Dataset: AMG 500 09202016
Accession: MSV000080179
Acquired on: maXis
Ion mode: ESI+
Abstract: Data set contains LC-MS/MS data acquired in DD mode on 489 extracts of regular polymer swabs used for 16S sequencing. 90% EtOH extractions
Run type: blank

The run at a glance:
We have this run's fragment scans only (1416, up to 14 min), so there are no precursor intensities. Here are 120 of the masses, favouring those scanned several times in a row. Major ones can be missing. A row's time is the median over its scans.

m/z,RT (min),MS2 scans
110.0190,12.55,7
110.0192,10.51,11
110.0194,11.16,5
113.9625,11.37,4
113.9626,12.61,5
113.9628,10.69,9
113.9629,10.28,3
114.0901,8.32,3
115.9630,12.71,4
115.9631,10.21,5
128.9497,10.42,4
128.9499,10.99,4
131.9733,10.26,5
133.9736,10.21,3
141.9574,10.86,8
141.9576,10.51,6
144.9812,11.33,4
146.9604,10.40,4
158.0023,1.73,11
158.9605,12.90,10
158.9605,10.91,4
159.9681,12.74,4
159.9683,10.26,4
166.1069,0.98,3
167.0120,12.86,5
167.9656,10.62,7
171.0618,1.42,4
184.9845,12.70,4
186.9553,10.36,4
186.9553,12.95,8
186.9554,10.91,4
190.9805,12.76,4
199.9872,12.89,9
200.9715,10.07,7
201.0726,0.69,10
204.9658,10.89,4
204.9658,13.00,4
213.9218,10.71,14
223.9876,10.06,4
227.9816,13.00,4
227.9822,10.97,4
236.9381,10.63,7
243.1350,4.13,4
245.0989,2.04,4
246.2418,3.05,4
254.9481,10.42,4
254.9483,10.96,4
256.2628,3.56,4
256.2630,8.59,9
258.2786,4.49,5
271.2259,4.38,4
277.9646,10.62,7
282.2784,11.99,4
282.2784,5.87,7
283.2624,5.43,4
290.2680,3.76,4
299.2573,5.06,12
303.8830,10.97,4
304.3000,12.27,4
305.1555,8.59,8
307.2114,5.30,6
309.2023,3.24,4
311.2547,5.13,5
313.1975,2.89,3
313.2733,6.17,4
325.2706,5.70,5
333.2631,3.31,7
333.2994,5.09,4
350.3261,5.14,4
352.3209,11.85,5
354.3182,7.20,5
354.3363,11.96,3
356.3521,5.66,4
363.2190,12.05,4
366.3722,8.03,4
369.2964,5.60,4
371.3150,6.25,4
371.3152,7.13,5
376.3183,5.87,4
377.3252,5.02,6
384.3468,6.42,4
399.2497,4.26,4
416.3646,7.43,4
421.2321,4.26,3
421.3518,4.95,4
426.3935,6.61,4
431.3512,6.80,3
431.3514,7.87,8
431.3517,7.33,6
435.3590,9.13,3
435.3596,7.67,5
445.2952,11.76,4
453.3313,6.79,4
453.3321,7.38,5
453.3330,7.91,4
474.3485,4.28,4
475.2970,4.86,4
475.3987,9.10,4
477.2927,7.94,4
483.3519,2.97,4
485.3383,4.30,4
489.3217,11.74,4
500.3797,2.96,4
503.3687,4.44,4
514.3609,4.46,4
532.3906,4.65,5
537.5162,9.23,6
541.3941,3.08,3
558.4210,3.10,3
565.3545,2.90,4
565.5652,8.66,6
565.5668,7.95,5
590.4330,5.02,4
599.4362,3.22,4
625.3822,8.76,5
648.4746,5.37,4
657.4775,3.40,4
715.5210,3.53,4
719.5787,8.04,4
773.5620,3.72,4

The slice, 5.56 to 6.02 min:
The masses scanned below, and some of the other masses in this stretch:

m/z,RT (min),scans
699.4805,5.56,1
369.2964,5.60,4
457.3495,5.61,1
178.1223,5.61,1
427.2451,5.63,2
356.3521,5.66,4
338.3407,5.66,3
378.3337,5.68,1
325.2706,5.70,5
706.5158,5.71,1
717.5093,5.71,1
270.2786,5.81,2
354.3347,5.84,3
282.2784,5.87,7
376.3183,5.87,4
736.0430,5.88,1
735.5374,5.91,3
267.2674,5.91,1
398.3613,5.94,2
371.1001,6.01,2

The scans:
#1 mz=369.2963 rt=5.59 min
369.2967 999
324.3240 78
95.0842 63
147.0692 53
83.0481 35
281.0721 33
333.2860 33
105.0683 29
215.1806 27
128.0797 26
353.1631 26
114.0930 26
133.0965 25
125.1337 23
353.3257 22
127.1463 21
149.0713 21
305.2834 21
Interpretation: Small ions: 133.0965 C5H13N2O2+. No confident formula. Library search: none.

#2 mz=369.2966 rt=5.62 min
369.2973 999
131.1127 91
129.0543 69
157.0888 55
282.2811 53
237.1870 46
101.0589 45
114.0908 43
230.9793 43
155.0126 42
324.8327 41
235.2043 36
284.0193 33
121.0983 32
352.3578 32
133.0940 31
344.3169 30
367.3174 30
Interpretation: Tentative composition C20H42NaO4+. This ion alone may not settle the call.

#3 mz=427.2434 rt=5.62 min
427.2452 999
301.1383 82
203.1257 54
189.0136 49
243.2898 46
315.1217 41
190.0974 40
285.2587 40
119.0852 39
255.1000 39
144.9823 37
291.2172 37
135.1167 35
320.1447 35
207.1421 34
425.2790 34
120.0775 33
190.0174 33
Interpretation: Small ions: 135.1167 C10H15+, 119.0852 C9H11+. No confident formula. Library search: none.

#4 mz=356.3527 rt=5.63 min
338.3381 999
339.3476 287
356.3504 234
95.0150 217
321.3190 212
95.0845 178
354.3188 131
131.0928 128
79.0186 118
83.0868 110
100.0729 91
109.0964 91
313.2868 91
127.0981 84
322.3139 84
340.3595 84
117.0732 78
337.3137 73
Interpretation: Composition C22H46NO2+; not identified further. This scan alone may not settle the call.

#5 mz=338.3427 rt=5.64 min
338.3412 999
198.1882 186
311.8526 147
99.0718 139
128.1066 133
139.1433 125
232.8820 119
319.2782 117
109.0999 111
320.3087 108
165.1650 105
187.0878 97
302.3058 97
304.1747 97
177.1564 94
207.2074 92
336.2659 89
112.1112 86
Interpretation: Composition C22H44NO+; not identified further. This scan alone may not settle the call.

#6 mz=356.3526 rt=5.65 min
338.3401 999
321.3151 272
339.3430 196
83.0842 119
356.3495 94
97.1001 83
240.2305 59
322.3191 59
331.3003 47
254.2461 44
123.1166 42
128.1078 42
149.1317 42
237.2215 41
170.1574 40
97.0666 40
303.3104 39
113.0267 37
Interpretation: Likely formula C22H45NO2 ([M+H]+, ion C22H46NO2+). (p = 0.84).
Annotated peaks:
  97.1001 = C7H13+
  123.1166 = C9H15+
  128.1078 = C7H14NO+
  149.1317 = C11H17+
  240.2305 = C15H30NO+
  254.2461 = C16H32NO+
  321.3151 = C22H41O+ (H2O + NH3 lost)
  338.3401 = C22H44NO+ (H2O lost)
  356.3495 = precursor

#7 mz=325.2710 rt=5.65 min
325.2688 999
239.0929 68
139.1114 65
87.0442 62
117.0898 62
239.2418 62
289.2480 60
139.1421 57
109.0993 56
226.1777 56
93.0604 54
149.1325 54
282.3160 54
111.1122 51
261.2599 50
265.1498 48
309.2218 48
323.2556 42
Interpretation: Small ions: 87.0442 C4H7O2+. No confident formula. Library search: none.

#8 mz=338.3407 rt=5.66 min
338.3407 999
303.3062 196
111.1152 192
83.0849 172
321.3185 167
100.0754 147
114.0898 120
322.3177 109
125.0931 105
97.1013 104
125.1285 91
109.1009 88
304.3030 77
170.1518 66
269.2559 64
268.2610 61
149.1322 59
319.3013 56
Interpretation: Composition C22H44NO+; not identified further.

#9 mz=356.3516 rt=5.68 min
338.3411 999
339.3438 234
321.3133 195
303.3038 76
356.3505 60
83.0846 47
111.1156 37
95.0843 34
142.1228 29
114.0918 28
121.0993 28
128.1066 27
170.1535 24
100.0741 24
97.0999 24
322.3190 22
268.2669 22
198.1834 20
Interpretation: Likely formula C22H45NO2 ([M+H]+, ion C22H46NO2+). (p = 0.85).
Annotated peaks:
  83.0846 = C6H11+
  303.3038 = C22H39+ (2 H2O + NH3 lost)
  321.3133 = C22H41O+ (H2O + NH3 lost)
  338.3411 = C22H44NO+ (H2O lost)
  356.3505 = precursor

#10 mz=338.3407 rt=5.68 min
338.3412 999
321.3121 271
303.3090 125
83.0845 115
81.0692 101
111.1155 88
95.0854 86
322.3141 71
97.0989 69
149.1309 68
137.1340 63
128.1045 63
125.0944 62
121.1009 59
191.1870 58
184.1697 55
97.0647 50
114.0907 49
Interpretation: Composition C22H44NO+; not identified further. This scan alone may not settle the call.

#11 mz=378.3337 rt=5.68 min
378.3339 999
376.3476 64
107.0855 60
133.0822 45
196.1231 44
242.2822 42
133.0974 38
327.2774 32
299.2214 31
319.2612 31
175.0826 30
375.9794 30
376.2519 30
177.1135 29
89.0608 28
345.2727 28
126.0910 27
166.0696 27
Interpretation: Appears at about the same time as scan 6, and together they fit one molecule, C22H45NO2, as [M+H]+ there and [M+Na]+ here. The ion is then C22H45NNaO2+.

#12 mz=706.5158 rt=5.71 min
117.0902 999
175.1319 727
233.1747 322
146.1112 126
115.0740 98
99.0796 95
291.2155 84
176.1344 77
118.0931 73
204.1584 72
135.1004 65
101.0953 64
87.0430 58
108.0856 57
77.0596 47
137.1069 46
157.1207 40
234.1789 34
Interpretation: Small ions: 135.1004 C6H15O3+, 87.0430 C4H7O2+. No confident formula. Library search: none.

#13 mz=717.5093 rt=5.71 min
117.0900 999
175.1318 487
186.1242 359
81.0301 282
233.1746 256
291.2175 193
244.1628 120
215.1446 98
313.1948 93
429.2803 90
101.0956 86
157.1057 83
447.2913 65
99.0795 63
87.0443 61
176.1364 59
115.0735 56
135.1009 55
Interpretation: Small ions: 135.1009 C6H15O3+, 87.0443 C4H7O2+. No confident formula. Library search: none.

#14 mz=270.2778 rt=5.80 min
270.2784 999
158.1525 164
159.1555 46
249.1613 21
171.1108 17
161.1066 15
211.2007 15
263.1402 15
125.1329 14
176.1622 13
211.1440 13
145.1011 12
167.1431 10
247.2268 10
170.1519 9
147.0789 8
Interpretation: Tentative composition C17H36NO+. This scan alone may not settle the call.

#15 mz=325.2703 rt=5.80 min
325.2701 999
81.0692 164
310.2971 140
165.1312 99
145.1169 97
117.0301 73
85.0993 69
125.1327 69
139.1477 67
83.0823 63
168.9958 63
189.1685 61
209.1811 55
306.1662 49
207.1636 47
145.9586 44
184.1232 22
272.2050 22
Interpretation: Small ions: 125.1327 C9H17+, 81.0692 C6H9+. No confident formula. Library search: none.

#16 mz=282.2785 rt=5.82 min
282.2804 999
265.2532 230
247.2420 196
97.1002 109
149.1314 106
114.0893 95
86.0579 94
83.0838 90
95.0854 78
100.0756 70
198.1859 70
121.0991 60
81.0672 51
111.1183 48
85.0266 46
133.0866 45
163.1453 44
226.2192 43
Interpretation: [M+H]+ of FA 18:1 amide, C18H35NO.

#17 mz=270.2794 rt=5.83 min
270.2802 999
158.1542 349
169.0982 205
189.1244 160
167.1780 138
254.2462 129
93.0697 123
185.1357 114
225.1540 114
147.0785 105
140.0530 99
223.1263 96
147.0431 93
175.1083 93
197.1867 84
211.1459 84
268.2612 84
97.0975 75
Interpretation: Tentative composition C17H36NO+.

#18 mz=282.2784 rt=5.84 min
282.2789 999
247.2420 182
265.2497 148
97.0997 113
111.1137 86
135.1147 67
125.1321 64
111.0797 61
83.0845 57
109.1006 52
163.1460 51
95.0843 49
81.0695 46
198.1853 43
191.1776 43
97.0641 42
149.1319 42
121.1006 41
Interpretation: Tentatively the lipid FA 18:1 amide (C18H35NO, [M+H]+).

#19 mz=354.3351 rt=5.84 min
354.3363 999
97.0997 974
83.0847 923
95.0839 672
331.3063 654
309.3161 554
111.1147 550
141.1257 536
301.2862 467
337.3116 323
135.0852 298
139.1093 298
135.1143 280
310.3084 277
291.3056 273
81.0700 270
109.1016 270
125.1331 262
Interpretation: Tentative composition C22H44NO2+. This scan alone may not settle the call. Some main peaks are unassigned, so the spectrum may be mixed.

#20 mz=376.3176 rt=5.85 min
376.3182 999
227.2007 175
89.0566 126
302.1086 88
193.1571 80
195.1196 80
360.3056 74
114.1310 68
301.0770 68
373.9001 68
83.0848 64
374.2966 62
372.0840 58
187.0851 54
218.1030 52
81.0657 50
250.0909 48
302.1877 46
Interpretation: Tentative composition C22H43NNaO2+. This ion alone may not settle the call.

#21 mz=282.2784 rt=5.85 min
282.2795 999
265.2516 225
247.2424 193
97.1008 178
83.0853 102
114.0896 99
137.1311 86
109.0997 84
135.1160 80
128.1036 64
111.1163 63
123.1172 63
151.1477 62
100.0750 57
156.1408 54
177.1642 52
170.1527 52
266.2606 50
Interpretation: Tentatively the lipid FA 18:1 amide (C18H35NO, [M+H]+). (p = 0.50).
Annotated peaks:
  83.0853 = C6H11+
  97.1008 = C7H13+
  100.0750 = C5H10NO+
  111.1163 = C8H15+
  123.1172 = C9H15+
  135.1160 = C10H15+
  151.1477 = C11H19+
  170.1527 = C10H20NO+
  247.2424 = C18H31+ (H2O + NH3 lost)
  265.2516 = C18H33O+ (NH3 lost)
  282.2795 = precursor

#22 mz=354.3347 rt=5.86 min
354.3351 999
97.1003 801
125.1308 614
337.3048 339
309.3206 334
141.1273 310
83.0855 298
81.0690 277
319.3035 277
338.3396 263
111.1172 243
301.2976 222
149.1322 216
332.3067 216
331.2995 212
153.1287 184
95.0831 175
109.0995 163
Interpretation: Tentative composition C22H44NO2+.

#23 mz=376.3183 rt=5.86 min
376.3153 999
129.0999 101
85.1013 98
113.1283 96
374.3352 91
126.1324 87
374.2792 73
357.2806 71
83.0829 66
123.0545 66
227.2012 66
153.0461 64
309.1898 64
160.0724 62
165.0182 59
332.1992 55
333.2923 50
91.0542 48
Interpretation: Composition C22H43NNaO2+; not identified further. This ion alone may not settle the call.

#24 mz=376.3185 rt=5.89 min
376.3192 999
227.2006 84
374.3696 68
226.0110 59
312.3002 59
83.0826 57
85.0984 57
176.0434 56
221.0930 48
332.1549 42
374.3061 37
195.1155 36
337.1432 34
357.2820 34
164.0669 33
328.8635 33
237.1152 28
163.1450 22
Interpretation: Tentative composition C22H43NNaO2+. This ion alone may not settle the call.

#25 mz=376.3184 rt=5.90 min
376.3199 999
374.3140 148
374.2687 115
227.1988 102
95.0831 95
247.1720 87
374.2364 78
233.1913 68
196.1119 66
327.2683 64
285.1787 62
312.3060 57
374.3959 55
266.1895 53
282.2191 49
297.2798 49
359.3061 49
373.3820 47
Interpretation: Tentative composition C22H43NNaO2+. This ion alone may not settle the call.

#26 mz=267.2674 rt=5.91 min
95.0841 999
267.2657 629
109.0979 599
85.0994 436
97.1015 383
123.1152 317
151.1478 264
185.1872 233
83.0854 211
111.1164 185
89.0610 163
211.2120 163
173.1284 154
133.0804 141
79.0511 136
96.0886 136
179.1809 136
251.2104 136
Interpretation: Small ions: 151.1478 C11H19+, 111.1164 C8H15+, 97.1015 C7H13+, 83.0854 C6H11+. No confident formula. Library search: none.

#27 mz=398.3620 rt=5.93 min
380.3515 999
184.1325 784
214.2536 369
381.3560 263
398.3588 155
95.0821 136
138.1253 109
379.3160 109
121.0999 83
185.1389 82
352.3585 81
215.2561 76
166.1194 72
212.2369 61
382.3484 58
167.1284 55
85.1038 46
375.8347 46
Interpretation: Composition C24H48NO3+; not identified further. (p = 0.98).
Annotated peaks:
  184.1325 = C10H18NO2+
  212.2369 = C14H30N+
  214.2536 = C14H32N+
  352.3585 = C23H46NO+ (CH2O2 lost)
  380.3515 = C24H46NO2+ (H2O lost)
  398.3588 = precursor

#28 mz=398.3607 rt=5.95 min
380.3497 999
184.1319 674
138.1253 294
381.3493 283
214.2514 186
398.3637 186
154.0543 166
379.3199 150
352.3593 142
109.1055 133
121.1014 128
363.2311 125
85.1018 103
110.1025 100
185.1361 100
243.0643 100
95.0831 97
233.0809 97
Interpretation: Composition C24H48NO3+; not identified further. This scan alone may not settle the call. (p = 0.96).
Annotated peaks:
  85.1018 = C6H13+
  121.1014 = C9H13+
  184.1319 = C10H18NO2+
  214.2514 = C14H32N+
  352.3593 = C23H46NO+ (CH2O2 lost)
  380.3497 = C24H46NO2+ (H2O lost)
  398.3637 = precursor

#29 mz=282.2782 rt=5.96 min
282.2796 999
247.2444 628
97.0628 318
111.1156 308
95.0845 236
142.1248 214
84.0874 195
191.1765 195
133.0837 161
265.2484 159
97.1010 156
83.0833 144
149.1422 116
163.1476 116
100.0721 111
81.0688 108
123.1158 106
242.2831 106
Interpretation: Composition C18H36NO+; not identified further.

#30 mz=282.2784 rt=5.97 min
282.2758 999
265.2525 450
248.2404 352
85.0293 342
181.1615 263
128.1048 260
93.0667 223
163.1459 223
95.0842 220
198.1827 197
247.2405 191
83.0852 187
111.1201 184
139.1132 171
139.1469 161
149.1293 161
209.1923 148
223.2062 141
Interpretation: Losses from the precursor: NH3 to 265.2525, H2O + NH3 to 247.2405. Small ions: 139.1469 C10H19+, 83.0852 C6H11+. No confident formula. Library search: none.

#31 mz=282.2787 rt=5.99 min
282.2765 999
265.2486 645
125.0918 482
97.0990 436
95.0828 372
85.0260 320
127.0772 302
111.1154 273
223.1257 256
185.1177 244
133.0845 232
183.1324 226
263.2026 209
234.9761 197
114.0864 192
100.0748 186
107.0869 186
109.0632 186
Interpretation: No confident formula. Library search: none.

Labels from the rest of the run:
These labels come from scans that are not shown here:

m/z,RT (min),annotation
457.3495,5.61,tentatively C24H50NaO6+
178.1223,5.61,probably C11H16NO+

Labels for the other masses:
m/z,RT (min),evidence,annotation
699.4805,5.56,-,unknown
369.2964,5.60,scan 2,tentatively C20H42NaO4+
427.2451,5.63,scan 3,unknown
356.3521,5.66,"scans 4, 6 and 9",probably C22H45NO2 [M+H]+
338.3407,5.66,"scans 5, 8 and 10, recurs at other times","probably C22H44NO+ (perhaps background, or a peak's tail)"
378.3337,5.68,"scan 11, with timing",probably [M+Na]+ of the molecule that gives 356.3521 (C22H45NO2)
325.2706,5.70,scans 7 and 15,unknown
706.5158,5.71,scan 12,unknown
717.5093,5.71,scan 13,unknown
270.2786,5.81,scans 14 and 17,tentatively C17H36NO+
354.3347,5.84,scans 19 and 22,tentatively C22H44NO2+ (the spectrum may be mixed)
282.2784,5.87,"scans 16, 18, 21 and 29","likely FA 18:1 amide, C18H35NO [M+H]+, usually a lab contaminant"
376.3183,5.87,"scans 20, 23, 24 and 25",tentatively C22H43NNaO2+
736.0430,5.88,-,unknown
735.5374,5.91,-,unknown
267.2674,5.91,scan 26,unknown
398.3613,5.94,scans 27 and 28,C24H48NO3+
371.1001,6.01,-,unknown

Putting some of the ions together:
- At 5.66 min, 2 masses probably come from one molecule, C22H45NO2: 356.3521 [M+H]+ and 378.3337 [M+Na]+.